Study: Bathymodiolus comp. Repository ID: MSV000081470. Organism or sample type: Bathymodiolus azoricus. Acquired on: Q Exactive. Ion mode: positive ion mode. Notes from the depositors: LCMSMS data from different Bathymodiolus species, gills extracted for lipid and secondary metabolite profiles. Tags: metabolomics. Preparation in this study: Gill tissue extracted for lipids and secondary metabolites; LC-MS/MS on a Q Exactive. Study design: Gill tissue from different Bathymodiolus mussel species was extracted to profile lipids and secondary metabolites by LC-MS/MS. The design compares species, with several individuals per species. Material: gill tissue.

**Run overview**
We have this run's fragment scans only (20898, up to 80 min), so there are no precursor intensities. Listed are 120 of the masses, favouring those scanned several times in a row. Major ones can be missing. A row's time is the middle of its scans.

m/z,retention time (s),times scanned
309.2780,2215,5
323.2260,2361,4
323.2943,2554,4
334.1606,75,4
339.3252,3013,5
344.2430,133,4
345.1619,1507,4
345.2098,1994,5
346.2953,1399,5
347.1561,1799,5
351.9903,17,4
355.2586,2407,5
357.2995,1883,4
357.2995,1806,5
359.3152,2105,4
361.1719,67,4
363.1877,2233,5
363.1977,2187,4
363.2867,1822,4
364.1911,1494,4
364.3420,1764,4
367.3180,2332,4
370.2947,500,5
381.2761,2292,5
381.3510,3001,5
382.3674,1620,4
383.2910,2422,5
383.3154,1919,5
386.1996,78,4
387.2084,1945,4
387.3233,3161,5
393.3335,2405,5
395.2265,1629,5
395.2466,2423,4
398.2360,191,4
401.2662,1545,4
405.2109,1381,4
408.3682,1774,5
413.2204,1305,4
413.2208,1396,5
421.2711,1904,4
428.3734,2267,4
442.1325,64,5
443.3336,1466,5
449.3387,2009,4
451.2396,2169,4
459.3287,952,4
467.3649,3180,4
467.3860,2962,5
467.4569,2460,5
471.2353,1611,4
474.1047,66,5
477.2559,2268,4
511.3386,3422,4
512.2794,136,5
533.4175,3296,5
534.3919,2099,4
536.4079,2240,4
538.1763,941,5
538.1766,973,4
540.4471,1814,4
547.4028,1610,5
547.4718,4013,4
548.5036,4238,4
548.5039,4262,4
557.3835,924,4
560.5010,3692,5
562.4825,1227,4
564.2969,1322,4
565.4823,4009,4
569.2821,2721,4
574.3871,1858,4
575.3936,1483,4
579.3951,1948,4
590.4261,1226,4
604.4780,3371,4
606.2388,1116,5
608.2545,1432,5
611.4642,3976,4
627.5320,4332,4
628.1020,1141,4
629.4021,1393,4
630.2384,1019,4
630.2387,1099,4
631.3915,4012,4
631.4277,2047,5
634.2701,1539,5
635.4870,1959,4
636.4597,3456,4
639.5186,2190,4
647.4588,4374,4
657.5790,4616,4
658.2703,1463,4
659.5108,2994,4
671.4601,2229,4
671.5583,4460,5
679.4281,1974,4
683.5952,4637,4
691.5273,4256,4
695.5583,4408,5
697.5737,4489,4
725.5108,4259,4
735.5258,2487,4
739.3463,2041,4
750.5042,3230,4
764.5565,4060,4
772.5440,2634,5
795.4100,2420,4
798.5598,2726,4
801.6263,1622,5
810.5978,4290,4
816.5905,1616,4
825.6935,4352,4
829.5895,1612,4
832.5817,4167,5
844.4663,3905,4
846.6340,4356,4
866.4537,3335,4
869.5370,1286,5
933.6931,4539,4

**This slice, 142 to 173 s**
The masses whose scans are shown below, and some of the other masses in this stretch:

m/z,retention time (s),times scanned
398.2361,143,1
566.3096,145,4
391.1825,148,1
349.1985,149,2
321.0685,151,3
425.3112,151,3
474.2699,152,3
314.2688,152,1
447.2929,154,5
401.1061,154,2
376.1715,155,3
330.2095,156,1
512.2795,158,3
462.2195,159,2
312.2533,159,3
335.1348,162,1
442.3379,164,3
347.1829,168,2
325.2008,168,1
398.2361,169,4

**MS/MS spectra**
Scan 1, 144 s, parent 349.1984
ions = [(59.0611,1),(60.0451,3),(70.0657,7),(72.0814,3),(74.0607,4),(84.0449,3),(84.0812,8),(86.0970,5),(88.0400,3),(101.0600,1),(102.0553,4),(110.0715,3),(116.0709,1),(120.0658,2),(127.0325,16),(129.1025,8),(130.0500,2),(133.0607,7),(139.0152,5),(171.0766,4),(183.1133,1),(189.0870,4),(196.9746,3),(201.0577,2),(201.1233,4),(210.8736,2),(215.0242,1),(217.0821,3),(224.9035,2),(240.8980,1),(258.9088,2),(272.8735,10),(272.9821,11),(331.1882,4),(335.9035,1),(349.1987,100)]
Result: Losses from the precursor: H2O to 331.1882. By mass alone: 171.0766 C7H11N2O3+, 130.0500 C5H8NO3+, 129.1025 C6H13N2O+, 120.0658 C4H10NO3+, 116.0709 C5H10NO2+, 110.0715 C5H8N3+, 102.0553 C4H8NO2+, 101.0600 C5H9O2+, 88.0400 C3H6NO2+, 86.0970 C5H12N+, 84.0812 C5H10N+, 84.0449 C4H6NO+, 74.0607 C3H8NO+, 72.0814 C4H10N+, 70.0657 C4H8N+, 60.0451 C2H6NO+, 59.0611 C2H7N2+. Often a marker: 110.0715 (histidine immonium), 86.0970 (leucine or isoleucine immonium), 84.0812 (lysine or pipecolate immonium); isomers are possible. Formula: undetermined. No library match.

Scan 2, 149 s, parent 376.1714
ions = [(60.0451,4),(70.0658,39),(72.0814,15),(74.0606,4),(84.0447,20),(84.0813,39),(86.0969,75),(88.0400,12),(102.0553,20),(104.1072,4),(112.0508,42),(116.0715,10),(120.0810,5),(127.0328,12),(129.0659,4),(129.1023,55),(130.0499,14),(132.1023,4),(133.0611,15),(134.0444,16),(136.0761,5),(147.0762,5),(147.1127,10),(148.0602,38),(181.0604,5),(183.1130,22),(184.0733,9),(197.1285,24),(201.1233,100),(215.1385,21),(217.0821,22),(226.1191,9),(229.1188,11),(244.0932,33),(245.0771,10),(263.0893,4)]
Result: C15H26N3O8+; most likely C15H25N3O8 as [M+H]+. No structure assigned.
Annotated peaks: 245.0771 C9H13N2O6+ loss of C6H13NO2 | 244.0932 C9H14N3O5+ loss of C6H12O3 | 229.1188 C10H17N2O4+ loss of C5H9NO4 | 226.1191 C10H16N3O3+ loss of C5H10O5 | 217.0821 C8H13N2O5+ loss of C7H13NO3 | 201.1233 C9H17N2O3+ loss of C6H9NO5 | 197.1285 C10H17N2O2+ loss of C5H9NO6 | 183.1130 C9H15N2O2+ loss of C6H11NO6 | 181.0604 C8H9N2O3+ loss of C7H17NO5 | 148.0602 C5H10NO4+ | 147.1127 C6H15N2O2+ | 147.0762 C5H11N2O3+ | 136.0761 C8H10NO+ | 134.0444 C4H8NO4+ | 133.0611 C4H9N2O3+ | 132.1023 C6H14NO2+ | 130.0499 C5H8NO3+ | 129.1023 C6H13N2O+ | 129.0659 C5H9N2O2+ | 120.0810 C8H10N+ | 116.0715 C5H10NO2+ | 112.0508 C4H6N3O+ | 104.1072 C5H14NO+ | 102.0553 C4H8NO2+ | 88.0400 C3H6NO2+ | 86.0969 C5H12N+ | 84.0813 C5H10N+ | 84.0447 C4H6NO+ | 72.0814 C4H10N+ | 70.0658 C4H8N+ | 60.0451 C2H6NO+

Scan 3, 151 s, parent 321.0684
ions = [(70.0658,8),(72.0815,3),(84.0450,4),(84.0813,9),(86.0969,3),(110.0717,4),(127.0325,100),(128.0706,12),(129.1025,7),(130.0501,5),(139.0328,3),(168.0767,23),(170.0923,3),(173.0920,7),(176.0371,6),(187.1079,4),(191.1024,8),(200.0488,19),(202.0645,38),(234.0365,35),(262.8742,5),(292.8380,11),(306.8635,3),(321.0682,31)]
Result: C10H17N4O4S2+; most likely C10H16N4O4S2 as [M+H]+. No structure assigned. Class: Carboxylic acids and derivatives.
Annotated peaks: 321.0682 precursor | 234.0365 C7H12N3O2S2+ loss of C3H5NO2 | 202.0645 C7H12N3O2S+ loss of C3H5NO2S | 200.0488 C7H10N3O2S+ loss of C3H7NO2S | 191.1024 C7H15N2O4+ loss of C3H2N2S2 | 187.1079 C8H15N2O3+ loss of C2H2N2OS2 | 173.0920 C7H13N2O3+ loss of C3H4N2OS2 | 168.0767 C7H10N3O2+ loss of C3H7NO2S2 | 130.0501 C5H8NO3+ loss of C5H9N3OS2 | 129.1025 C6H13N2O+ loss of C4H4N2O3S2 | 128.0706 C6H10NO2+ loss of C4H7N3O2S2 | 127.0325 C5H7N2S+ loss of C5H10N2O4S | 110.0717 C5H8N3+ | 84.0813 C5H10N+ | 70.0658 C4H8N+
Chance of each structure for C10H16N4O4S2 [M+H]+: Cn1cnc(SSCC(N)C(=O)O)c1CC(N)C(=O)O (in silico), p=0.21 | something else, p=0.79

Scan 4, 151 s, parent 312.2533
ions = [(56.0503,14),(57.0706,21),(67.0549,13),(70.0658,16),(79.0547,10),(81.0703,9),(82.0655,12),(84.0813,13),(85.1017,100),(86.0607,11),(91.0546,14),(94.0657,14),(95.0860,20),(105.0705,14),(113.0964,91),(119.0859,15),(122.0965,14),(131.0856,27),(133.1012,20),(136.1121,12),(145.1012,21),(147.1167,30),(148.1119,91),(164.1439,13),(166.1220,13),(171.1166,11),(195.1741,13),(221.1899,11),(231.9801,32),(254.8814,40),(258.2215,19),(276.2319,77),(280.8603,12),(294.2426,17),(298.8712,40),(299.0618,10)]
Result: C18H34NO3+; most likely C18H33NO3 as [M+H]+. No structure assigned.
Annotated peaks: 294.2426 C18H32NO2+ loss of H2O | 276.2319 C18H30NO+ loss of 2 H2O | 258.2215 C18H28N+ loss of 3 H2O | 221.1899 C15H25O+ loss of C3H9NO2 | 195.1741 C13H23O+ loss of C5H11NO2 | 171.1166 C13H15+ | 164.1439 C11H18N+ loss of C7H16O3 | 148.1119 C10H14N+ | 147.1167 C11H15+ | 145.1012 C11H13+ | 136.1121 C9H14N+ loss of C9H20O3 | 133.1012 C10H13+ | 131.0856 C10H11+ | 122.0965 C8H12N+ loss of C10H22O3 | 119.0859 C9H11+ | 113.0964 C7H13O+ loss of C11H21NO2 | 105.0705 C8H9+ | 95.0860 C7H11+ | 94.0657 C6H8N+ | 91.0546 C7H7+ | 86.0607 C4H8NO+ | 85.1017 C6H13+ | 84.0813 C5H10N+ | 82.0655 C5H8N+ | 81.0703 C6H9+ | 79.0547 C6H7+ | 70.0658 C4H8N+ | 67.0549 C5H7+ | 57.0706 C4H9+ | 56.0503 C3H6N+

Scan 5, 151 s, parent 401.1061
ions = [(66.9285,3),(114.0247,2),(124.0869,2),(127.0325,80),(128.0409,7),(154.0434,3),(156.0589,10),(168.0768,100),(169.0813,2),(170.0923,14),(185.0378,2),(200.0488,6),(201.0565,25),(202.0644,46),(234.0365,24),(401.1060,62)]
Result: C14H21N6O4S2+; most likely C14H20N6O4S2 as [M+H]+. No structure assigned. Class: Carboxylic acids and derivatives.
Annotated peaks: 401.1060 precursor | 234.0365 C7H12N3O2S2+ loss of C7H9N3O2 | 202.0644 C7H12N3O2S+ loss of C7H9N3O2S | 200.0488 C7H10N3O2S+ | 170.0923 C7H12N3O2+ | 168.0768 C7H10N3O2+ | 156.0589 C6H10N3S+ | 127.0325 C5H7N2S+
Chance of each structure for C14H20N6O4S2 [M+H]+: ovothiol A disulfide, Cn1cnc(SSc2ncn(C)c2CC(N)C(=O)O)c1CC(N)C(=O)O, p=0.44 | Cn1cnc(CC(N)C(=O)O)c1SSc1c(CC(N)C(=O)O)ncn1C, p=0.14 | something else, p=0.42

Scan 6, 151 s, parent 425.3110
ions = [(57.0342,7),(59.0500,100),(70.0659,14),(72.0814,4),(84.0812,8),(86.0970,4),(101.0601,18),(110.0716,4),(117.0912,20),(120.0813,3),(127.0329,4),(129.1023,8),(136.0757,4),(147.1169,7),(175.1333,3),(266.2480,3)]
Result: By mass alone: 147.1169 C11H15+, 117.0912 C6H13O2+, 101.0601 C5H9O2+, 84.0812 C5H10N+, 70.0659 C4H8N+, 59.0500 C3H7O+, 57.0342 C3H5O+. Formula: undetermined. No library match.

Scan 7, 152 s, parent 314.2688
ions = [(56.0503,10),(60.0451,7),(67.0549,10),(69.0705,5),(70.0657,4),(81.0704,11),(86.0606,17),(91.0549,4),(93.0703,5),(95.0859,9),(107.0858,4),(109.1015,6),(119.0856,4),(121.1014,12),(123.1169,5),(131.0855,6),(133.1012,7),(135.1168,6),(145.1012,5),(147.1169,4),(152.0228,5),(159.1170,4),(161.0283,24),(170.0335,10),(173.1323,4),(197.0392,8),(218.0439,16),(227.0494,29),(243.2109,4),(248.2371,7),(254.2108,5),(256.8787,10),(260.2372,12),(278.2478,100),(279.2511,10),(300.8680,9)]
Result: C18H36NO3+; most likely C18H35NO3 as [M+H]+. No structure assigned.
Annotated peaks: 278.2478 C18H32NO+ loss of 2 H2O | 260.2372 C18H30N+ loss of 3 H2O | 248.2371 C17H30N+ | 243.2109 C18H27+ | 159.1170 C12H15+ | 147.1169 C11H15+ | 145.1012 C11H13+ | 135.1168 C10H15+ | 133.1012 C10H13+ | 131.0855 C10H11+ | 123.1169 C9H15+ loss of C9H21NO3 | 121.1014 C9H13+ | 119.0856 C9H11+ | 109.1015 C8H13+ | 107.0858 C8H11+ | 95.0859 C7H11+ | 93.0703 C7H9+ | 91.0549 C7H7+ | 86.0606 C4H8NO+ | 81.0704 C6H9+ | 70.0657 C4H8N+ | 69.0705 C5H9+ | 67.0549 C5H7+ | 60.0451 C2H6NO+ | 56.0503 C3H6N+

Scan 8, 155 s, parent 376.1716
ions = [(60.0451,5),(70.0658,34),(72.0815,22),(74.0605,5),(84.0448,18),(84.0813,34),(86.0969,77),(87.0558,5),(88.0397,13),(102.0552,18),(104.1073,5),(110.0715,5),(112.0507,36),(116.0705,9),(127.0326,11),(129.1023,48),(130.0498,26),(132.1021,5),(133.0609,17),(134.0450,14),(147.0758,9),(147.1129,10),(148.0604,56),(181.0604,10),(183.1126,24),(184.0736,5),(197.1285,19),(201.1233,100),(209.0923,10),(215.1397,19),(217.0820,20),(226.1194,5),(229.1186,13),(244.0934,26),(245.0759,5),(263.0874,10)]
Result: C15H26N3O8+; most likely C15H25N3O8 as [M+H]+. No structure assigned.
Annotated peaks: 263.0874 C9H15N2O7+ loss of C6H11NO | 244.0934 C9H14N3O5+ loss of C6H12O3 | 229.1186 C10H17N2O4+ loss of C5H9NO4 | 226.1194 C10H16N3O3+ loss of C5H10O5 | 217.0820 C8H13N2O5+ loss of C7H13NO3 | 215.1397 C10H19N2O3+ loss of C5H7NO5 | 209.0923 C10H13N2O3+ loss of C5H13NO5 | 201.1233 C9H17N2O3+ loss of C6H9NO5 | 197.1285 C10H17N2O2+ loss of C5H9NO6 | 183.1126 C9H15N2O2+ loss of C6H11NO6 | 181.0604 C8H9N2O3+ loss of C7H17NO5 | 148.0604 C5H10NO4+ | 147.1129 C6H15N2O2+ | 147.0758 C5H11N2O3+ | 134.0450 C4H8NO4+ | 133.0609 C4H9N2O3+ | 132.1021 C6H14NO2+ | 130.0498 C5H8NO3+ | 129.1023 C6H13N2O+ | 116.0705 C5H10NO2+ | 112.0507 C4H6N3O+ | 110.0715 C5H8N3+ | 104.1073 C5H14NO+ | 102.0552 C4H8NO2+ | 88.0397 C3H6NO2+ | 87.0558 C3H7N2O+ | 86.0969 C5H12N+ | 84.0813 C5H10N+ | 84.0448 C4H6NO+ | 74.0605 C3H8NO+ | 72.0815 C4H10N+ | 70.0658 C4H8N+ | 60.0451 C2H6NO+

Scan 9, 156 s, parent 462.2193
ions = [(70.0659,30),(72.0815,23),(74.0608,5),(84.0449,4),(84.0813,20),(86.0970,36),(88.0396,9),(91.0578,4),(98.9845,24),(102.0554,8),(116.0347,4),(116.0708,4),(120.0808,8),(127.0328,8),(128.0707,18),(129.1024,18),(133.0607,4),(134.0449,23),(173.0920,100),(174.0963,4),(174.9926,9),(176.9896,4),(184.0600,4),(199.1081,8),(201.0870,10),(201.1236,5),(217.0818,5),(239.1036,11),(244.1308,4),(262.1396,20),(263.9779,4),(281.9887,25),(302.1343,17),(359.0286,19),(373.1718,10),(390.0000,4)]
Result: C18H32N5O9+; most likely C18H31N5O9 as [M+H]+. No structure assigned. Class: Carboxylic acids and derivatives.
Annotated peaks: 373.1718 C15H25N4O7+ loss of C3H7NO2 | 302.1343 C12H20N3O6+ loss of C6H12N2O3 | 262.1396 C10H20N3O5+ | 239.1036 C11H15N2O4+ | 217.0818 C8H13N2O5+ | 201.1236 C9H17N2O3+ | 201.0870 C8H13N2O4+ | 199.1081 C9H15N2O3+ | 173.0920 C7H13N2O3+ | 134.0449 C4H8NO4+ | 133.0607 C4H9N2O3+ | 129.1024 C6H13N2O+ | 128.0707 C6H10NO2+ | 120.0808 C8H10N+ | 116.0708 C5H10NO2+ | 116.0347 C4H6NO3+ | 102.0554 C4H8NO2+ | 88.0396 C3H6NO2+ | 86.0970 C5H12N+ | 84.0813 C5H10N+ | 84.0449 C4H6NO+ | 74.0608 C3H8NO+ | 72.0815 C4H10N+ | 70.0659 C4H8N+
Chance of each structure for C18H31N5O9 [M+H]+: Ala-gamma-Glu-meso-Dap-Ala, CC(N)C(=O)NC(CCC(=O)NC(CCCC(N)C(=O)O)C(=O)NC(C)C(=O)O)C(=O)O, p=0.49 | something else, p=0.51

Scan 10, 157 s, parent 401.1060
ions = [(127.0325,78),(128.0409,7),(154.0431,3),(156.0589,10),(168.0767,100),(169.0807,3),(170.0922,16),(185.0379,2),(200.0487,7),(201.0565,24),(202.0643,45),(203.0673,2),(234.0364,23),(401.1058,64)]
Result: C14H21N6O4S2+; most likely C14H20N6O4S2 as [M+H]+. No structure assigned. Class: Carboxylic acids and derivatives.
Annotated peaks: 401.1058 precursor | 234.0364 C7H12N3O2S2+ loss of C7H9N3O2 | 202.0643 C7H12N3O2S+ loss of C7H9N3O2S | 200.0487 C7H10N3O2S+ | 170.0922 C7H12N3O2+ | 168.0767 C7H10N3O2+ | 156.0589 C6H10N3S+ | 127.0325 C5H7N2S+
Chance of each structure for C14H20N6O4S2 [M+H]+: ovothiol A disulfide, Cn1cnc(SSc2ncn(C)c2CC(N)C(=O)O)c1CC(N)C(=O)O, p=0.44 | Cn1cnc(CC(N)C(=O)O)c1SSc1c(CC(N)C(=O)O)ncn1C, p=0.14 | something else, p=0.42

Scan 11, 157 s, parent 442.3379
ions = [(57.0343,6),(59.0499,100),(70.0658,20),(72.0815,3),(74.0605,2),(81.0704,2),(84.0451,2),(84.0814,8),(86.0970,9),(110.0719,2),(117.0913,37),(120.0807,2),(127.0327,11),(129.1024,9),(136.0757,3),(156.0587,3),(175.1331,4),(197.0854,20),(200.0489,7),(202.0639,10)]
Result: Ion formula C21H48NO8+; adduct and structure open. Class: Organooxygen compounds.
Annotated peaks: 117.0913 C6H13O2+ | 59.0499 C3H7O+ | 57.0343 C3H5O+

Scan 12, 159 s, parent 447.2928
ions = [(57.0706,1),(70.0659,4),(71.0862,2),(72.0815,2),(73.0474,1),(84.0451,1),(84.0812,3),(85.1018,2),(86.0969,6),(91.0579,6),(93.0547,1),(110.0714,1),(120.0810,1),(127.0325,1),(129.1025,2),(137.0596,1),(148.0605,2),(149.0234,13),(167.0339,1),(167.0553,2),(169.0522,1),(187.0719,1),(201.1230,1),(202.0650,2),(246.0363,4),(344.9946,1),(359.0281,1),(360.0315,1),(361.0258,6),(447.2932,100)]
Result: By mass alone: 129.1025 C6H13N2O+, 120.0810 C8H10N+, 86.0969 C5H12N+, 85.1018 C6H13+, 84.0812 C5H10N+, 72.0815 C4H10N+, 71.0862 C5H11+, 70.0659 C4H8N+, 57.0706 C4H9+. Often a marker: 86.0969 (leucine or isoleucine immonium), 84.0812 (lysine or pipecolate immonium), 70.0659 (proline immonium); isomers are possible. Formula: undetermined. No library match.

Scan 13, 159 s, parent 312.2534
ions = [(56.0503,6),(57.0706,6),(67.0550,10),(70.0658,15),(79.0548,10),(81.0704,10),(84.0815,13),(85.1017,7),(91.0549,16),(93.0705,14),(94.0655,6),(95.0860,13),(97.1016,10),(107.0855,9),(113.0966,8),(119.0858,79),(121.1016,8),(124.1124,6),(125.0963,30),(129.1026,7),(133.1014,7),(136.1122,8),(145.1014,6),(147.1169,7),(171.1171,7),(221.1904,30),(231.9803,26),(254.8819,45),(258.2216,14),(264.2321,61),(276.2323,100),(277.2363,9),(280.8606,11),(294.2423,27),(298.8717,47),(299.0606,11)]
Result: Ion formula C18H34NO3+; adduct and structure open.
Annotated peaks: 294.2423 C18H32NO2+ loss of H2O | 276.2323 C18H30NO+ loss of 2 H2O | 264.2321 C17H30NO+ loss of CH4O2 | 258.2216 C18H28N+ loss of 3 H2O | 221.1904 C15H25O+ loss of C3H9NO2 | 171.1171 C13H15+ | 147.1169 C11H15+ | 145.1014 C11H13+ | 136.1122 C9H14N+ loss of C9H20O3 | 133.1014 C10H13+ | 125.0963 C8H13O+ loss of C10H21NO2 | 124.1124 C8H14N+ loss of C10H20O3 | 121.1016 C9H13+ loss of C9H21NO3 | 119.0858 C9H11+ | 113.0966 C7H13O+ loss of C11H21NO2 | 107.0855 C8H11+ | 97.1016 C7H13+ | 95.0860 C7H11+ | 94.0655 C6H8N+ | 93.0705 C7H9+ | 91.0549 C7H7+ | 85.1017 C6H13+ | 84.0815 C5H10N+ | 81.0704 C6H9+ | 79.0548 C6H7+ | 70.0658 C4H8N+ | 67.0550 C5H7+ | 57.0706 C4H9+ | 56.0503 C3H6N+

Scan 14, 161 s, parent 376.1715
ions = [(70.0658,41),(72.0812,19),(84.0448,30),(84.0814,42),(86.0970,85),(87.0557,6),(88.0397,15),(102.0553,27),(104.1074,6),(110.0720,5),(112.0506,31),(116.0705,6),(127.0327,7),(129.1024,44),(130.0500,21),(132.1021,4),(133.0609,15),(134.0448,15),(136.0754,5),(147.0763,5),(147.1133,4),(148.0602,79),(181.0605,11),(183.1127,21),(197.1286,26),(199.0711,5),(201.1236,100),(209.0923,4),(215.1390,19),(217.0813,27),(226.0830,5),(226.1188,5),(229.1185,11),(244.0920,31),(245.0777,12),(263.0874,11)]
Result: C15H26N3O8+; most likely C15H25N3O8 as [M+H]+. No structure assigned.
Annotated peaks: 263.0874 C9H15N2O7+ loss of C6H11NO | 245.0777 C9H13N2O6+ loss of C6H13NO2 | 229.1185 C10H17N2O4+ loss of C5H9NO4 | 226.1188 C10H16N3O3+ loss of C5H10O5 | 226.0830 C9H12N3O4+ loss of C6H14O4 | 215.1390 C10H19N2O3+ loss of C5H7NO5 | 209.0923 C10H13N2O3+ loss of C5H13NO5 | 201.1236 C9H17N2O3+ loss of C6H9NO5 | 199.0711 C8H11N2O4+ loss of C7H15NO4 | 197.1286 C10H17N2O2+ loss of C5H9NO6 | 183.1127 C9H15N2O2+ loss of C6H11NO6 | 181.0605 C8H9N2O3+ loss of C7H17NO5 | 148.0602 C5H10NO4+ | 147.1133 C6H15N2O2+ | 147.0763 C5H11N2O3+ | 136.0754 C8H10NO+ | 134.0448 C4H8NO4+ | 133.0609 C4H9N2O3+ | 132.1021 C6H14NO2+ | 130.0500 C5H8NO3+ | 129.1024 C6H13N2O+ | 116.0705 C5H10NO2+ | 112.0506 C4H6N3O+ | 110.0720 C5H8N3+ | 104.1074 C5H14NO+ | 102.0553 C4H8NO2+ | 88.0397 C3H6NO2+ | 87.0557 C3H7N2O+ | 86.0970 C5H12N+ | 84.0814 C5H10N+ | 84.0448 C4H6NO+ | 72.0812 C4H10N+ | 70.0658 C4H8N+

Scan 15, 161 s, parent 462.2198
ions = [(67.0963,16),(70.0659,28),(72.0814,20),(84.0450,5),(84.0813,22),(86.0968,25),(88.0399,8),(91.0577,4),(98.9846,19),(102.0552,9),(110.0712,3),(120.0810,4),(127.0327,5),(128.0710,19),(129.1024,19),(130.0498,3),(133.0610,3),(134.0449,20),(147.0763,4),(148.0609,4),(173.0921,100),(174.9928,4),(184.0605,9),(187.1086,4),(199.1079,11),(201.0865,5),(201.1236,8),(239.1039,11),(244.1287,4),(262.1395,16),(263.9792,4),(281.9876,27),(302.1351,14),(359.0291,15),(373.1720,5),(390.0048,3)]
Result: C18H32N5O9+; most likely C18H31N5O9 as [M+H]+. No structure assigned. Class: Carboxylic acids and derivatives.
Annotated peaks: 373.1720 C15H25N4O7+ loss of C3H7NO2 | 302.1351 C12H20N3O6+ loss of C6H12N2O3 | 262.1395 C10H20N3O5+ | 239.1039 C11H15N2O4+ | 201.1236 C9H17N2O3+ | 199.1079 C9H15N2O3+ | 184.0605 C8H10NO4+ | 173.0921 C7H13N2O3+ | 134.0449 C4H8NO4+ | 129.1024 C6H13N2O+ | 128.0710 C6H10NO2+ | 120.0810 C8H10N+ | 102.0552 C4H8NO2+ | 88.0399 C3H6NO2+ | 86.0968 C5H12N+ | 84.0813 C5H10N+ | 84.0450 C4H6NO+ | 72.0814 C4H10N+ | 70.0659 C4H8N+
Chance of each structure for C18H31N5O9 [M+H]+: Ala-gamma-Glu-meso-Dap-Ala, CC(N)C(=O)NC(CCC(=O)NC(CCCC(N)C(=O)O)C(=O)NC(C)C(=O)O)C(=O)O, p=0.49 | something else, p=0.51

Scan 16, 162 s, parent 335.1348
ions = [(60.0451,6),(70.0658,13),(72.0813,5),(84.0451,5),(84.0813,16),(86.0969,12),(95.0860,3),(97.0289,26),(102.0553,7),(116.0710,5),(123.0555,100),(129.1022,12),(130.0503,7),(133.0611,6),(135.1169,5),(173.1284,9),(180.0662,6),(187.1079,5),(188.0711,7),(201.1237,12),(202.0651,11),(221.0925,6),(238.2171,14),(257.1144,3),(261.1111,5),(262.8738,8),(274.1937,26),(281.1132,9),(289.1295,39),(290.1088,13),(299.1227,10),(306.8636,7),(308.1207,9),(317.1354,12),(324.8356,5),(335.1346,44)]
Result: Losses from the precursor: CH2O2 to 289.1295. Tentative formulas, best first: C15H19N4O5+, score 0.52. Top candidate: [M+H]+ of C15H18N4O5. Assuming C15H19N4O5+: peaks explained: 289.1295 C14H17N4O3+, 281.1132 C13H17N2O5+, 221.0925 C11H13N2O3+, 188.0711 C11H10NO2+, 187.1079 C8H15N2O3+, 180.0662 C9H10NO3+, 135.1169 C10H15+, 133.0611 C4H9N2O3+, 130.0503 C5H8NO3+, 129.1022 C6H13N2O+, 123.0555 C6H7N2O+, 116.0710 C5H10NO2+, 102.0553 C4H8NO2+, 97.0289 C5H5O2+, 86.0969 C5H12N+, 84.0813 C5H10N+, 84.0451 C4H6NO+, 72.0813 C4H10N+, 70.0658 C4H8N+, 60.0451 C2H6NO+. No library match.

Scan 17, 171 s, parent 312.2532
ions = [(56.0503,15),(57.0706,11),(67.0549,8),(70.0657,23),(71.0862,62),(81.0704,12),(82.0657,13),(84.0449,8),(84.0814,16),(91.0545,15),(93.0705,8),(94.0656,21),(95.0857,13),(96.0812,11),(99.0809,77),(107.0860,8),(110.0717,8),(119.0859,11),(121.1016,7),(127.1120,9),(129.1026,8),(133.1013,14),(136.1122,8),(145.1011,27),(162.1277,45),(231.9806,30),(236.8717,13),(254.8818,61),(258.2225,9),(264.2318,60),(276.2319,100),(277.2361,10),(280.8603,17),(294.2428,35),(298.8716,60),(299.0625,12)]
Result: C18H34NO3+; most likely C18H33NO3 as [M+H]+. No structure assigned.
Annotated peaks: 294.2428 C18H32NO2+ loss of H2O | 276.2319 C18H30NO+ loss of 2 H2O | 264.2318 C17H30NO+ loss of CH4O2 | 258.2225 C18H28N+ loss of 3 H2O | 162.1277 C11H16N+ | 145.1011 C11H13+ | 136.1122 C9H14N+ loss of C9H20O3 | 133.1013 C10H13+ | 127.1120 C8H15O+ loss of C10H19NO2 | 121.1016 C9H13+ loss of C9H21NO3 | 119.0859 C9H11+ | 107.0860 C8H11+ | 99.0809 C6H11O+ | 96.0812 C6H10N+ | 95.0857 C7H11+ | 94.0656 C6H8N+ | 93.0705 C7H9+ | 91.0545 C7H7+ | 84.0814 C5H10N+ | 84.0449 C4H6NO+ | 82.0657 C5H8N+ | 81.0704 C6H9+ | 71.0862 C5H11+ | 70.0657 C4H8N+ | 67.0549 C5H7+ | 57.0706 C4H9+ | 56.0503 C3H6N+

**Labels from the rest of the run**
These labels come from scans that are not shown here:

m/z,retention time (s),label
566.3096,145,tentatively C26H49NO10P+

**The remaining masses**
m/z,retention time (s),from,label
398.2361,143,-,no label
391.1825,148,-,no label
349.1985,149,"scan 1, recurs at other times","no label (perhaps background, or a peak's tail)"
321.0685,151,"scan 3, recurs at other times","probably C10H16N4O4S2 [M+H]+ (perhaps background, or a peak's tail)"
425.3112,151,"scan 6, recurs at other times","no label (perhaps background, or a peak's tail)"
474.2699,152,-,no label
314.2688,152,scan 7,probably C18H35NO3 [M+H]+
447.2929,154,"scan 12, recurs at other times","no label (perhaps background, or a peak's tail)"
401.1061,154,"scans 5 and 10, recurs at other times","probably C14H20N6O4S2 [M+H]+ (perhaps background, or a peak's tail)"
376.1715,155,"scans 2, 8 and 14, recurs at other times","probably C15H25N3O8 [M+H]+ (perhaps background, or a peak's tail)"
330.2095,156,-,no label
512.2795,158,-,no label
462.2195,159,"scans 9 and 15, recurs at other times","probably C18H31N5O9 [M+H]+ (perhaps background, or a peak's tail)"
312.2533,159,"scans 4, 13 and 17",probably C18H33NO3 [M+H]+
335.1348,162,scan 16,no label
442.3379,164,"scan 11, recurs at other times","C21H48NO8+ (perhaps background, or a peak's tail)"
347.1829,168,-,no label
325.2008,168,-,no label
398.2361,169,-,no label